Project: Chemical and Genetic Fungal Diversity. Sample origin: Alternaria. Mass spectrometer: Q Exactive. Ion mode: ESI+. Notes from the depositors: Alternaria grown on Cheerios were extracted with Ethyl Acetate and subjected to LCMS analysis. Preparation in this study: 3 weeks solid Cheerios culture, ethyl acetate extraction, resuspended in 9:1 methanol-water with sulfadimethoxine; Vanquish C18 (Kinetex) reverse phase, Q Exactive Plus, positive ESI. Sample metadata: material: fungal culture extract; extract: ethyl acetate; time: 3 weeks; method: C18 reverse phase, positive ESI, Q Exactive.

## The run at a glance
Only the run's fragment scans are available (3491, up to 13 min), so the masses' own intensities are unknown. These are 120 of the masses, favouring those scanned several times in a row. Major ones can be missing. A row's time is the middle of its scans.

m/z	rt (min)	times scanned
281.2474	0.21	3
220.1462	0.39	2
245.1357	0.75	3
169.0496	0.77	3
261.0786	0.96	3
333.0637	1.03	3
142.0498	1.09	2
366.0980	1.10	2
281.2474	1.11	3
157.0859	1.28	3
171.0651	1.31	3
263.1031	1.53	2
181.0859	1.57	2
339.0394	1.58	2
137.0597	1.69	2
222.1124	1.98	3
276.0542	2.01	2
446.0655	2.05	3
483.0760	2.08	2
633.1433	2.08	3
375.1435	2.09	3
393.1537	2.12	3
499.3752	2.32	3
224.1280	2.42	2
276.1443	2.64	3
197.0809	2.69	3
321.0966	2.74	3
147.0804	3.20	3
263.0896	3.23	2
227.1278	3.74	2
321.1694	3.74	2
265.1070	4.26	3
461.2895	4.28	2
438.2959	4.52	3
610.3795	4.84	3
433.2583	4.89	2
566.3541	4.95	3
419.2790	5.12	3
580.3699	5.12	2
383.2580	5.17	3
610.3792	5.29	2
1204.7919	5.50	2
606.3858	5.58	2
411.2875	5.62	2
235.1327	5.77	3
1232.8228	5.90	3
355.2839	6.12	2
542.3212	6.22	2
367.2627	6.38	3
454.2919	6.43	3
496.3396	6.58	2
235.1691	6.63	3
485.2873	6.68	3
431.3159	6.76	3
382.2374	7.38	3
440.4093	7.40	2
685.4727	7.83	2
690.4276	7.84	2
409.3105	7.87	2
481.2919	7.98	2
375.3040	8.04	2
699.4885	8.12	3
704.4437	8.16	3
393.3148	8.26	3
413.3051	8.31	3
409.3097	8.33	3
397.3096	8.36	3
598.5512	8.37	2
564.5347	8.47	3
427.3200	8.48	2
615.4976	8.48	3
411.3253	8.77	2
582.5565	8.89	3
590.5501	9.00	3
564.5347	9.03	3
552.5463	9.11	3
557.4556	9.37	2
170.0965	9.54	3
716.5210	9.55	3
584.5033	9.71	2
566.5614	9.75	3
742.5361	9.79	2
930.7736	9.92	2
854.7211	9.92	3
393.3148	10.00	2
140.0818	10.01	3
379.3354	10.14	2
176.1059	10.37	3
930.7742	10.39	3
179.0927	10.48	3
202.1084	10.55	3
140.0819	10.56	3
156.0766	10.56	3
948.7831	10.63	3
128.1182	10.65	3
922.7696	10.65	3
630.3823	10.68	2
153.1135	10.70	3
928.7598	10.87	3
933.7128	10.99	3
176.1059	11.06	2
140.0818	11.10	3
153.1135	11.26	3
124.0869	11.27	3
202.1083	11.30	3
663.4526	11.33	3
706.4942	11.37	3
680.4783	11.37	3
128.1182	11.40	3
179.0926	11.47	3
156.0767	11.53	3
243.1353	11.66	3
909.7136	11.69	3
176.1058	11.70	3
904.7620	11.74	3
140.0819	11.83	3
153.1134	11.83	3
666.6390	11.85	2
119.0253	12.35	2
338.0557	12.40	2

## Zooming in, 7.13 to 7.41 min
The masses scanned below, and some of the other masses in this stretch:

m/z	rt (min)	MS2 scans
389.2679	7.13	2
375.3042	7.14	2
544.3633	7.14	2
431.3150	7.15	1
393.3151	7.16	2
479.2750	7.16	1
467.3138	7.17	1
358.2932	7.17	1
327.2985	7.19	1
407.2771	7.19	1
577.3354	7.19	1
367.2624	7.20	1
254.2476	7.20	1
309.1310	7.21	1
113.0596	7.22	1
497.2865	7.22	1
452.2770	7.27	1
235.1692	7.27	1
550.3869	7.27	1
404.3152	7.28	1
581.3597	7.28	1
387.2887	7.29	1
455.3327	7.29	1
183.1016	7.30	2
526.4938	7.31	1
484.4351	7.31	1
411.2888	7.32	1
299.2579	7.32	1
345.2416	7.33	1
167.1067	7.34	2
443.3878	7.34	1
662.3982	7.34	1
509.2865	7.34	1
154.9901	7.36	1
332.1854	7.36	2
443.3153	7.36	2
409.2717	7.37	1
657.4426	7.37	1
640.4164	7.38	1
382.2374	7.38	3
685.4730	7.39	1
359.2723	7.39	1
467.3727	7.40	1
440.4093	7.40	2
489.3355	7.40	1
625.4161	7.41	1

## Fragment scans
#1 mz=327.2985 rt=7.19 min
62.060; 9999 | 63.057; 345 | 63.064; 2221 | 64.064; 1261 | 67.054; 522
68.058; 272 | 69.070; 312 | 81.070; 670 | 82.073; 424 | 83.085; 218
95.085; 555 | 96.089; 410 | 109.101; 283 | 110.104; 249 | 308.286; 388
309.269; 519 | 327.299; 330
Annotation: Small ions: 95.085 C7H11+, 81.070 C6H9+, 67.054 C5H7+, 62.060 C2H8NO+. No formula scored well. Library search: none.

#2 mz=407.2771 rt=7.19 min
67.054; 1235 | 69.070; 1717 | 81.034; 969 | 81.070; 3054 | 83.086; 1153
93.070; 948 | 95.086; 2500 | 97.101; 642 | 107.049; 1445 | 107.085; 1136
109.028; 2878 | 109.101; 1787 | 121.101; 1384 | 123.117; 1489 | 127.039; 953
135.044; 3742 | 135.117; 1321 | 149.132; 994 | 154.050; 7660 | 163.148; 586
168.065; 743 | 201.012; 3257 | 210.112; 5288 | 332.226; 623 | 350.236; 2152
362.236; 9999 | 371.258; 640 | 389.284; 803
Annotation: Best ion formula, uncertain: C22H40NaO5+. Another ion of the same compound would help confirm this.

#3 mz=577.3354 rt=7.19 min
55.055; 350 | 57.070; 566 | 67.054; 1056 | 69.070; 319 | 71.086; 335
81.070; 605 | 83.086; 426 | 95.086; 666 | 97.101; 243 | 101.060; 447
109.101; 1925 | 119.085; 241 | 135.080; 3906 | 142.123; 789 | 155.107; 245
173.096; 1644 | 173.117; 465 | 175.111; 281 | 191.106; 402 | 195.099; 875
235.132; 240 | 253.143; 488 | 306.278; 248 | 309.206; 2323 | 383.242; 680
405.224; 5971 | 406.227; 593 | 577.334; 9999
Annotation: Likely formula C30H50O9 ([M+Na]+, ion C30H50NaO9+).
Fragment ions:
- 577.334: precursor
- 405.224: C21H34NaO6+
- 383.242: C21H35O6+
- 309.206: C18H29O4+
- 253.143: C14H21O4+
- 195.099: C9H16NaO3+
- 191.106: C12H15O2+
- 175.111: C12H15O+
- 173.117: C9H17O3+
- 173.096: C12H13O+
- 155.107: C9H15O2+
- 135.080: C9H11O+
- 119.085: C9H11+
- 109.101: C8H13+
- 101.060: C5H9O2+
- 97.101: C7H13+
- 95.086: C7H11+
- 83.086: C6H11+
- 81.070: C6H9+
- 71.086: C5H11+
- 69.070: C5H9+
- 67.054: C5H7+
- 57.070: C4H9+
- 55.055: C4H7+

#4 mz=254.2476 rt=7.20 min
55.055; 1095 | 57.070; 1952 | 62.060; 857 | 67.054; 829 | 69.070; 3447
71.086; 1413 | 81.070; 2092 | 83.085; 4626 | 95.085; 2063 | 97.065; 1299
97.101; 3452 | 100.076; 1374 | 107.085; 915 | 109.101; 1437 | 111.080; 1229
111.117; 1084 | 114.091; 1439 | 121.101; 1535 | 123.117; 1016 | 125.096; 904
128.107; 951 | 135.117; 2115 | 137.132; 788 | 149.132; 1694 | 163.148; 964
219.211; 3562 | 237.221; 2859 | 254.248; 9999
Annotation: Likely formula C16H31NO ([M+H]+, ion C16H32NO+).
Fragment ions:
- 254.248: precursor
- 237.221: C16H29O+ loss of NH3
- 219.211: C16H27+ loss of H2O + NH3
- 137.132: C10H17+
- 135.117: C10H15+
- 128.107: C7H14NO+
- 125.096: C8H13O+
- 123.117: C9H15+
- 121.101: C9H13+
- 114.091: C6H12NO+
- 111.117: C8H15+
- 111.080: C7H11O+
- 109.101: C8H13+
- 107.085: C8H11+
- 100.076: C5H10NO+
- 97.101: C7H13+
- 97.065: C6H9O+
- 95.085: C7H11+
- 83.085: C6H11+
- 81.070: C6H9+
- 71.086: C5H11+
- 69.070: C5H9+
- 67.054: C5H7+
- 62.060: C2H8NO+
- 57.070: C4H9+
- 55.055: C4H7+

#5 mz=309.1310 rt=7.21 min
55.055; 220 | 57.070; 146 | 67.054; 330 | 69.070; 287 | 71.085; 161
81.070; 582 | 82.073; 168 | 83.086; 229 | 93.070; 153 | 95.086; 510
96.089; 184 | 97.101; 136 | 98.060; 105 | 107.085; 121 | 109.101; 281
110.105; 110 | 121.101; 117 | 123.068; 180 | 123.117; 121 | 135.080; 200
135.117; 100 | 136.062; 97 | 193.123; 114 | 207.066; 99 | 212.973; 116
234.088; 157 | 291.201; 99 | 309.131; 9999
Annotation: Likely formula C14H22O6 ([M+Na]+, ion C14H22NaO6+).
Fragment ions:
- 309.131: precursor
- 207.066: C11H11O4+
- 193.123: C12H17O2+
- 135.117: C10H15+
- 135.080: C9H11O+
- 123.117: C9H15+
- 121.101: C9H13+
- 109.101: C8H13+
- 107.085: C8H11+
- 97.101: C7H13+
- 95.086: C7H11+
- 93.070: C7H9+
- 83.086: C6H11+
- 81.070: C6H9+
- 71.085: C5H11+
- 69.070: C5H9+
- 67.054: C5H7+
- 57.070: C4H9+
- 55.055: C4H7+

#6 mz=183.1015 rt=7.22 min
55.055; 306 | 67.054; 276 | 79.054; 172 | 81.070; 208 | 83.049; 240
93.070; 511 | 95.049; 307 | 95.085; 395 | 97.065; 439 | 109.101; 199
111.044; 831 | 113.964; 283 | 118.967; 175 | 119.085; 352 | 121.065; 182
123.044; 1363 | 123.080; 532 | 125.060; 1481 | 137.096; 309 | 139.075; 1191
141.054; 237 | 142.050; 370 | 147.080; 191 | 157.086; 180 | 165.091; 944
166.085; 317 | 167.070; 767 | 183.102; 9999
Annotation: Likely formula C10H14O3 ([M+H]+, ion C10H15O3+).
Fragment ions:
- 183.102: precursor
- 167.070: C9H11O3+ loss of CH4
- 165.091: C10H13O2+ loss of H2O
- 157.086: C8H13O3+ loss of C2H2
- 147.080: C10H11O+ loss of 2 H2O
- 141.054: C7H9O3+ loss of C3H6
- 139.075: C8H11O2+ loss of C2H4O
- 137.096: C9H13O+ loss of CH2O2
- 125.060: C7H9O2+ loss of C3H6O
- 123.080: C8H11O+ loss of C2H4O2
- 123.044: C7H7O2+ loss of C3H8O
- 121.065: C8H9O+ loss of C2H6O2
- 119.085: C9H11+ loss of CH2O2 + H2O
- 111.044: C6H7O2+ loss of C4H8O
- 109.101: C8H13+ loss of C2H2O3
- 97.065: C6H9O+ loss of C4H6O2
- 95.085: C7H11+ loss of C3H4O3
- 95.049: C6H7O+ loss of C4H8O2
- 93.070: C7H9+ loss of C3H6O3
- 83.049: C5H7O+
- 81.070: C6H9+
- 79.054: C6H7+
- 67.054: C5H7+
- 55.055: C4H7+

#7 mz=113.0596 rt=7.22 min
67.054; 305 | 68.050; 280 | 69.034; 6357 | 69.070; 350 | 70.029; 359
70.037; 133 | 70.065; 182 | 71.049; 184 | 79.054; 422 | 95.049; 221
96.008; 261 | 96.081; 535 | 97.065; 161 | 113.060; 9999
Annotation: Tentatively (Hydroxyethyl)methacrylate, C=C(C)C(=O)OCCO (C6H10O3, [M+H-H2O]+).
Fragment ions:
- 113.060: precursor
- 69.070: C5H9+ loss of CO2
- 69.034: C4H5O+ loss of C2H4O
- 67.054: C5H7+ loss of CH2O2
Possible structures for C6H10O3 [M+H-H2O]+ (probability):
- 0.67 (Hydroxyethyl)methacrylate, C=C(C)C(=O)OCCO
- 0.33 not listed

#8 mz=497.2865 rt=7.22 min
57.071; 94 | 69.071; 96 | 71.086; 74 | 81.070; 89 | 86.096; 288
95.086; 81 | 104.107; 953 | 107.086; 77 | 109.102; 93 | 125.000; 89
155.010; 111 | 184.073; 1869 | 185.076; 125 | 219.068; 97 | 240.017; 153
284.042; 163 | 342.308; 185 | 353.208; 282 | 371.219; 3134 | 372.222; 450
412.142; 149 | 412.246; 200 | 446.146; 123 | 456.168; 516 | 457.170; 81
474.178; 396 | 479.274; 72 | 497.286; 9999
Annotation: Small ions: 104.107 C5H14NO+, 86.096 C5H12N+. Possible markers: 104.107 (choline). No formula scored well. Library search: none.

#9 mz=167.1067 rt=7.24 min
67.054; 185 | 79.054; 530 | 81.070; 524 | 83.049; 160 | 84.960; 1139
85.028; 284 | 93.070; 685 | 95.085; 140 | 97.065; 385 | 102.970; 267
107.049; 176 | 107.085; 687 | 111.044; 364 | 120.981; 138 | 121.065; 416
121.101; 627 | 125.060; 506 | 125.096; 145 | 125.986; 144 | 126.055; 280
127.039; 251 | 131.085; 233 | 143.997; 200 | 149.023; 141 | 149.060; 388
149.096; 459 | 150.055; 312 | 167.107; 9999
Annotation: The ion is C10H15O2+.
Fragment ions:
- 167.107: precursor
- 149.096: C10H13O+ loss of H2O
- 131.085: C10H11+ loss of 2 H2O
- 125.096: C8H13O+ loss of C2H2O
- 125.060: C7H9O2+ loss of C3H6
- 121.101: C9H13+ loss of CH2O2
- 121.065: C8H9O+ loss of C2H6O
- 111.044: C6H7O2+ loss of C4H8
- 107.085: C8H11+ loss of C2H4O2
- 107.049: C7H7O+ loss of C3H8O
- 97.065: C6H9O+ loss of C4H6O
- 95.085: C7H11+ loss of C3H4O2
- 93.070: C7H9+ loss of C3H6O2
- 85.028: C4H5O2+ loss of C6H10
- 83.049: C5H7O+ loss of C5H8O
- 81.070: C6H9+ loss of C4H6O2
- 79.054: C6H7+ loss of C4H8O2
- 67.054: C5H7+

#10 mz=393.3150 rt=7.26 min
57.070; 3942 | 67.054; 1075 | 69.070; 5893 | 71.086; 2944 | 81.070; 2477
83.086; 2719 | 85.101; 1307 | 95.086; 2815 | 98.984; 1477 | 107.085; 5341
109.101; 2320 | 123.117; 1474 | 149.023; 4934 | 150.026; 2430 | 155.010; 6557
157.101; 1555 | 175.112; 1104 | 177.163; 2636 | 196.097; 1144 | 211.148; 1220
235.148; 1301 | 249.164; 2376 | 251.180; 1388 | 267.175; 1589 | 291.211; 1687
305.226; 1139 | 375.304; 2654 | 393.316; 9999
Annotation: The ion is C28H41O+. A better scan would help confirm this.
Fragment ions:
- 393.316: precursor
- 375.304: C28H39+ loss of H2O
- 305.226: C23H29+ loss of C5H12O
- 291.211: C22H27+
- 267.175: C19H23O+
- 251.180: C19H23+
- 249.164: C19H21+
- 235.148: C18H19+
- 211.148: C16H19+
- 177.163: C13H21+
- 175.112: C12H15O+
- 157.101: C12H13+
- 123.117: C9H15+
- 109.101: C8H13+
- 107.085: C8H11+
- 95.086: C7H11+
- 85.101: C6H13+
- 83.086: C6H11+
- 81.070: C6H9+
- 71.086: C5H11+
- 69.070: C5H9+
- 67.054: C5H7+
- 57.070: C4H9+

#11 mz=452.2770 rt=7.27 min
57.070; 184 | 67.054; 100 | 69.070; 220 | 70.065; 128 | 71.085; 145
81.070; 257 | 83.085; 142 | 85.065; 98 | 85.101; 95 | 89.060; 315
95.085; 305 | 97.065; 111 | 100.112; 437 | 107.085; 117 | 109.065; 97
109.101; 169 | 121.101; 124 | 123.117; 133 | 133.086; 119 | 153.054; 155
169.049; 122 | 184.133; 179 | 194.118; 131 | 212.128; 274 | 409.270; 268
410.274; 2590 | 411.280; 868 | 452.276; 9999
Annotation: Best ion formula, uncertain: C26H39NNaO4+. A better scan would help confirm this.

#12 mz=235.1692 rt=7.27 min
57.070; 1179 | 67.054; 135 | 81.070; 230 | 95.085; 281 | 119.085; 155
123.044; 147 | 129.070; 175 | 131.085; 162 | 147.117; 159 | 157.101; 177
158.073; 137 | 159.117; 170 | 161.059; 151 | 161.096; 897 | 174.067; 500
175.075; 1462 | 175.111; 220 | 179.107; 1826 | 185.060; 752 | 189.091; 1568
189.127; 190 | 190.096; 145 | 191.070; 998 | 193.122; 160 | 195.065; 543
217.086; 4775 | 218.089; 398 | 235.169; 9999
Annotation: Likely formula C15H22O2 ([M+H]+, ion C15H23O2+).

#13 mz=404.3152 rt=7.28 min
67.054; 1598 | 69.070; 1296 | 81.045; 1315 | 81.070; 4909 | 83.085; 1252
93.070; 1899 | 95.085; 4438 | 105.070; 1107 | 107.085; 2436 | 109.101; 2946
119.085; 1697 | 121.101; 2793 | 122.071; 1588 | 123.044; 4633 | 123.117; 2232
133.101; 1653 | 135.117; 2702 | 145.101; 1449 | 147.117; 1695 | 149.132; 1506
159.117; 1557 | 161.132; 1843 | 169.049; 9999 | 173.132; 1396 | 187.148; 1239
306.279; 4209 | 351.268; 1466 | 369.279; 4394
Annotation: The ion is C25H42NO3+.
Fragment ions:
- 369.279: C25H37O2+ loss of H2O + NH3
- 351.268: C25H35O+ loss of 2 H2O + NH3
- 306.279: C20H36NO+ loss of C5H6O2
- 187.148: C14H19+
- 173.132: C13H17+
- 161.132: C12H17+
- 159.117: C12H15+
- 149.132: C11H17+
- 147.117: C11H15+
- 145.101: C11H13+
- 135.117: C10H15+
- 133.101: C10H13+
- 123.117: C9H15+
- 123.044: C7H7O2+
- 121.101: C9H13+
- 119.085: C9H11+
- 109.101: C8H13+
- 107.085: C8H11+
- 105.070: C8H9+
- 95.085: C7H11+
- 93.070: C7H9+
- 83.085: C6H11+
- 81.070: C6H9+
- 69.070: C5H9+
- 67.054: C5H7+

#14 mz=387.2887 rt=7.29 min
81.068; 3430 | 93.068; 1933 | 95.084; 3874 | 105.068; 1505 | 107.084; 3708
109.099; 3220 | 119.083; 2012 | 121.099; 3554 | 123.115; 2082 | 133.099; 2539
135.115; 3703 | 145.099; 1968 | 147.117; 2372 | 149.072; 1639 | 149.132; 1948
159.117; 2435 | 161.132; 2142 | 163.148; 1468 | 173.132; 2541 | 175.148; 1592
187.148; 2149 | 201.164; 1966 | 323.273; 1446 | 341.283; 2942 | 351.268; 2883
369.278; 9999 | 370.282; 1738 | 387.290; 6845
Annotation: The ion is C25H39O3+. A better scan would help confirm this.
Fragment ions:
- 387.290: precursor
- 369.278: C25H37O2+ loss of H2O
- 351.268: C25H35O+ loss of 2 H2O
- 341.283: C24H37O+ loss of CH2O2
- 323.273: C24H35+ loss of CH2O2 + H2O
- 201.164: C15H21+
- 187.148: C14H19+
- 175.148: C13H19+
- 173.132: C13H17+
- 163.148: C12H19+
- 161.132: C12H17+
- 159.117: C12H15+
- 149.132: C11H17+
- 147.117: C11H15+

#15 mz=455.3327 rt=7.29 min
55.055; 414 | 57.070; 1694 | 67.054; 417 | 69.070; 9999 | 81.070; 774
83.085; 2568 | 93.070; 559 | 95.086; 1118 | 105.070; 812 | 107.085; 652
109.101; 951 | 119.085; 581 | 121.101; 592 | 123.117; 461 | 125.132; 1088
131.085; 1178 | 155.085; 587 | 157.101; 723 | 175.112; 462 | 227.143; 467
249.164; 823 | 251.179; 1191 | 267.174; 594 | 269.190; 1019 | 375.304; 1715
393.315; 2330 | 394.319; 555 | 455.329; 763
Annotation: Small ions: 157.101 C12H13+, 155.085 C12H11+, 131.085 C10H11+, 125.132 C9H17+, 121.101 C9H13+, 119.085 C9H11+, 109.101 C8H13+, 107.085 C8H11+, 105.070 C8H9+, 95.086 C7H11+, 93.070 C7H9+, 83.085 C6H11+, 81.070 C6H9+, 69.070 C5H9+, 57.070 C4H9+. No formula scored well. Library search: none.

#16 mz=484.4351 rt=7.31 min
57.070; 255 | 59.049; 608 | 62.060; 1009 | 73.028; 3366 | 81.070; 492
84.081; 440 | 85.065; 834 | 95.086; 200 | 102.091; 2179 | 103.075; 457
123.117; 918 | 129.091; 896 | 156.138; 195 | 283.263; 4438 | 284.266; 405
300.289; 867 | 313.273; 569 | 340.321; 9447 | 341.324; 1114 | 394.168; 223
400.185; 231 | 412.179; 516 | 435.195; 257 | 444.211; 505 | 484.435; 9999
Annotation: Best ion formula, uncertain: C29H58NO4+.
Fragment ions:
- 484.435: precursor
- 340.321: C21H42NO2+
- 313.273: C19H37O3+
- 300.289: C18H38NO2+
- 283.263: C18H35O2+
- 129.091: C7H13O2+
- 123.117: C9H15+
- 103.075: C5H11O2+
- 102.091: C5H12NO+
- 85.065: C5H9O+
- 84.081: C5H10N+
- 81.070: C6H9+
- 73.028: C3H5O2+
- 62.060: C2H8NO+
- 59.049: C3H7O+

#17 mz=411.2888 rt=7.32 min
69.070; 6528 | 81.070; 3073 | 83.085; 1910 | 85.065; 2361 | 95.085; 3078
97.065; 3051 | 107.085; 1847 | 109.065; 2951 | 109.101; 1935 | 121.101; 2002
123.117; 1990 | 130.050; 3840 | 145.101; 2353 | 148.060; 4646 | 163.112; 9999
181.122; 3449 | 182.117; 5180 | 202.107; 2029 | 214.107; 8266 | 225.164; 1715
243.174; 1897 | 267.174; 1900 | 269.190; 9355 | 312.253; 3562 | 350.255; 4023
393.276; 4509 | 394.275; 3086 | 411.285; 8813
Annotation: Small ions: 163.112 C11H15O+, 148.060 C5H10NO4+, 145.101 C11H13+, 130.050 C5H8NO3+, 123.117 C9H15+, 121.101 C9H13+, 109.101 C8H13+, 109.065 C7H9O+, 107.085 C8H11+, 97.065 C6H9O+, 95.085 C7H11+, 85.065 C5H9O+, 83.085 C6H11+, 81.070 C6H9+, 69.070 C5H9+. No formula scored well. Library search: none.

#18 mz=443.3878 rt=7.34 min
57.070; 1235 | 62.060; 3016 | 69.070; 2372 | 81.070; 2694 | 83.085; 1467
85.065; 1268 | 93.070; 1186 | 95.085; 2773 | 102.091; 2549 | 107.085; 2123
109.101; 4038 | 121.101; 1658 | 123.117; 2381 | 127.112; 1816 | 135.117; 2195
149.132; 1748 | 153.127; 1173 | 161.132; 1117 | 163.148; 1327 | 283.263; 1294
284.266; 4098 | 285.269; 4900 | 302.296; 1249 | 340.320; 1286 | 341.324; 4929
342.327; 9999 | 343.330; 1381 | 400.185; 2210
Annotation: The ion is C30H51O2+.
Fragment ions:
- 302.296: C22H38+•
- 283.263: C18H35O2+
- 163.148: C12H19+
- 161.132: C12H17+
- 153.127: C10H17O+
- 149.132: C11H17+
- 135.117: C10H15+
- 127.112: C8H15O+
- 123.117: C9H15+
- 121.101: C9H13+
- 109.101: C8H13+
- 107.085: C8H11+
- 95.085: C7H11+
- 93.070: C7H9+
- 85.065: C5H9O+
- 83.085: C6H11+
- 81.070: C6H9+
- 69.070: C5H9+
- 57.070: C4H9+
Possible structures for C30H50O2 [M+H]+ (probability):
- 0.06 Betulin, C=C(C)C1CCC2(CO)CCC3(C)C(CCC4C5(C)CCC(O)C(C)(C)C5CCC43C)C12
- 0.05 Dipterocarpol, CC(C)=CCCC(C)(O)C1CCC2(C)C1CCC1C3(C)CCC(=O)C(C)(C)C3CCC12C
- 0.04 Cycloart-25-ene-3|A,24-diol, C=C(C)C(O)CCC(C)C1CCC2(C)C3CCC4C(C)(C)C(O)CCC45CC35CCC12C
- 0.85 not listed

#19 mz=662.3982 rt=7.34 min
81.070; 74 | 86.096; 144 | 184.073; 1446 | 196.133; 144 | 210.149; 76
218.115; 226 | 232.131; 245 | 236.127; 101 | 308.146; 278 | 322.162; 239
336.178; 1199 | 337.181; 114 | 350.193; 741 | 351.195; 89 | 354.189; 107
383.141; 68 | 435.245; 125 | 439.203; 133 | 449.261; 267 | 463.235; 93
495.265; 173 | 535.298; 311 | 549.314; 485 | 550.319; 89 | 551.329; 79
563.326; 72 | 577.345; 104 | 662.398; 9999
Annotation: Small ions: 86.096 C5H12N+, 81.070 C6H9+. Candidate ion formulas, none certain: C33H57N3NaO9+ 0.29. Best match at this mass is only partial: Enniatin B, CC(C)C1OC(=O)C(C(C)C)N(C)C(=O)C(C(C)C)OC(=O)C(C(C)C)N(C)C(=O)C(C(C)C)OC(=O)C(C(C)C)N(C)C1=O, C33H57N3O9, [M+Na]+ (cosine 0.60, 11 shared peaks). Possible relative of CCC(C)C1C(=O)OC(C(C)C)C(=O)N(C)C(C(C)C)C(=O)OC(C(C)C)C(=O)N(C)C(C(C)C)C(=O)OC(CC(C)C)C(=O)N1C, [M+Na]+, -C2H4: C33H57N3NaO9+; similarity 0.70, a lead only.

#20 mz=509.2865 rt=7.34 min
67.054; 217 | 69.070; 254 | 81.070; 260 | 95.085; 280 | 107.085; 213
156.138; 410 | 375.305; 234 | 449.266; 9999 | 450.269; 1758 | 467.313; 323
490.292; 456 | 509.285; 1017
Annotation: Likely formula C29H42O6 ([M+Na]+, ion C29H42NaO6+).
Fragment ions:
- 509.285: precursor
- 449.266: C27H38NaO4+ loss of C2H4O2

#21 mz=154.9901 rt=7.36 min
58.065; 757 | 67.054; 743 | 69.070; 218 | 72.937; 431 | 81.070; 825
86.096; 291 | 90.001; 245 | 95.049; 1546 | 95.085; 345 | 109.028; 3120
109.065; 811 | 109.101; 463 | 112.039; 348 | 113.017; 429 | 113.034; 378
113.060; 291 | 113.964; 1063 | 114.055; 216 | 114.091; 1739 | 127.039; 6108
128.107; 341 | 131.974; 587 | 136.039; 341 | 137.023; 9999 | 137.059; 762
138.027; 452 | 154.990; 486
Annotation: Reads as iron adduct ion (FeC4H7N2O+). A better scan would help confirm this.

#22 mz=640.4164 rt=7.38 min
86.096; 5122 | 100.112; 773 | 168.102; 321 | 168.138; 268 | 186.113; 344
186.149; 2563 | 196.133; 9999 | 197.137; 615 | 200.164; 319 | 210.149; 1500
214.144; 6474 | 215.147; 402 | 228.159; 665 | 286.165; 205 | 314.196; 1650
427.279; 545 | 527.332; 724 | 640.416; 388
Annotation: C33H57N3O9, seen as [M+H]+. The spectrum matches Enniatin B, C(C)(C)C1C(=O)OC(C(C)C)C(=O)N(C)C(C(C)C)C(=O)OC(C(C)C)C(=O)N(C)C(C(C)C)C(=O)OC(C(C)C)C(=O)N1C (MSI level 2).
Fragment ions:
- 640.416: precursor
- 527.332: C27H47N2O8+
- 427.279: C22H39N2O6+
- 314.196: C16H28NO5+
- 214.144: C11H20NO3+
- 196.133: C11H18NO2+
- 186.149: C10H20NO2+
- 168.138: C10H18NO+
- 86.096: C5H12N+

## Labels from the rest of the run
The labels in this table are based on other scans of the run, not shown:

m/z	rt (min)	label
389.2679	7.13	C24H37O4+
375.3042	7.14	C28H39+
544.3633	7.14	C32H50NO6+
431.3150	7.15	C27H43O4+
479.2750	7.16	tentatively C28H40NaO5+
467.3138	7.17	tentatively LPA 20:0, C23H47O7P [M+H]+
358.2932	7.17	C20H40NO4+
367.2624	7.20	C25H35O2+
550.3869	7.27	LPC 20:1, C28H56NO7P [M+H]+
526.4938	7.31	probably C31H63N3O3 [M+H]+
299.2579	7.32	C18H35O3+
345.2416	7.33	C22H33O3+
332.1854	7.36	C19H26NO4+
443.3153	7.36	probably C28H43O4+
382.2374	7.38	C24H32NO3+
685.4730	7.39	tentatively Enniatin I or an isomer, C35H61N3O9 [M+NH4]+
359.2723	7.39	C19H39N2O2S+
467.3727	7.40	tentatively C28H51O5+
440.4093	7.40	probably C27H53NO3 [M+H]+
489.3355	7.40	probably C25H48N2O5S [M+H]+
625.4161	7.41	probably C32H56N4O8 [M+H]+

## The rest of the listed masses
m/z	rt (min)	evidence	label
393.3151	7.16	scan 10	probably C28H41O+
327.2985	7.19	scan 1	no label
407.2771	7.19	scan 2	tentatively C22H40NaO5+
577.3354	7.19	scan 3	probably C30H50O9 [M+Na]+
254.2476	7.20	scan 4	probably C16H31NO [M+H]+
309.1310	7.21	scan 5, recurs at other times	probably C14H22O6 [M+Na]+ (perhaps background, or a peak's tail)
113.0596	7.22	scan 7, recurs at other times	tentatively (Hydroxyethyl)methacrylate, C6H10O3 [M+H-H2O]+, usually a lab contaminant (perhaps background, or a peak's tail)
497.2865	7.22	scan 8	no label
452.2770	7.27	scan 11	tentatively C26H39NNaO4+
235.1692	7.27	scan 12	probably C15H22O2 [M+H]+
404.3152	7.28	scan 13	C25H42NO3+
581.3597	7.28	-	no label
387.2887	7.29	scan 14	probably C25H39O3+
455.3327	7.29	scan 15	no label
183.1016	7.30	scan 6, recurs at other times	probably C10H14O3 [M+H]+ (perhaps background, or a peak's tail)
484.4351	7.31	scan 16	tentatively C29H58NO4+
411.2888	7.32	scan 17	no label
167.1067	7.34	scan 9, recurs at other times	C10H15O2+ (perhaps background, or a peak's tail)
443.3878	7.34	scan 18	C30H51O2+
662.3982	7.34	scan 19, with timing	probably [M+Na]+ of the molecule that gives 640.4164 (putatively Enniatin B)
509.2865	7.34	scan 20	probably C29H42O6 [M+Na]+
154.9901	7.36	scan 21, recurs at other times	probably an iron adduct ion (perhaps background, or a peak's tail)
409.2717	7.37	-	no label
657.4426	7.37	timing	probably [M+NH4]+ of the molecule that gives 640.4164 (putatively Enniatin B)
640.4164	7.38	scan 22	putatively Enniatin B, C33H57N3O9 [M+H]+

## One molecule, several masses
- At 7.38 min, 3 masses probably come from one molecule, putatively Enniatin B (C33H57N3O9): 640.4164 [M+H]+, 662.3982 [M+Na]+ and 657.4426 [M+NH4]+.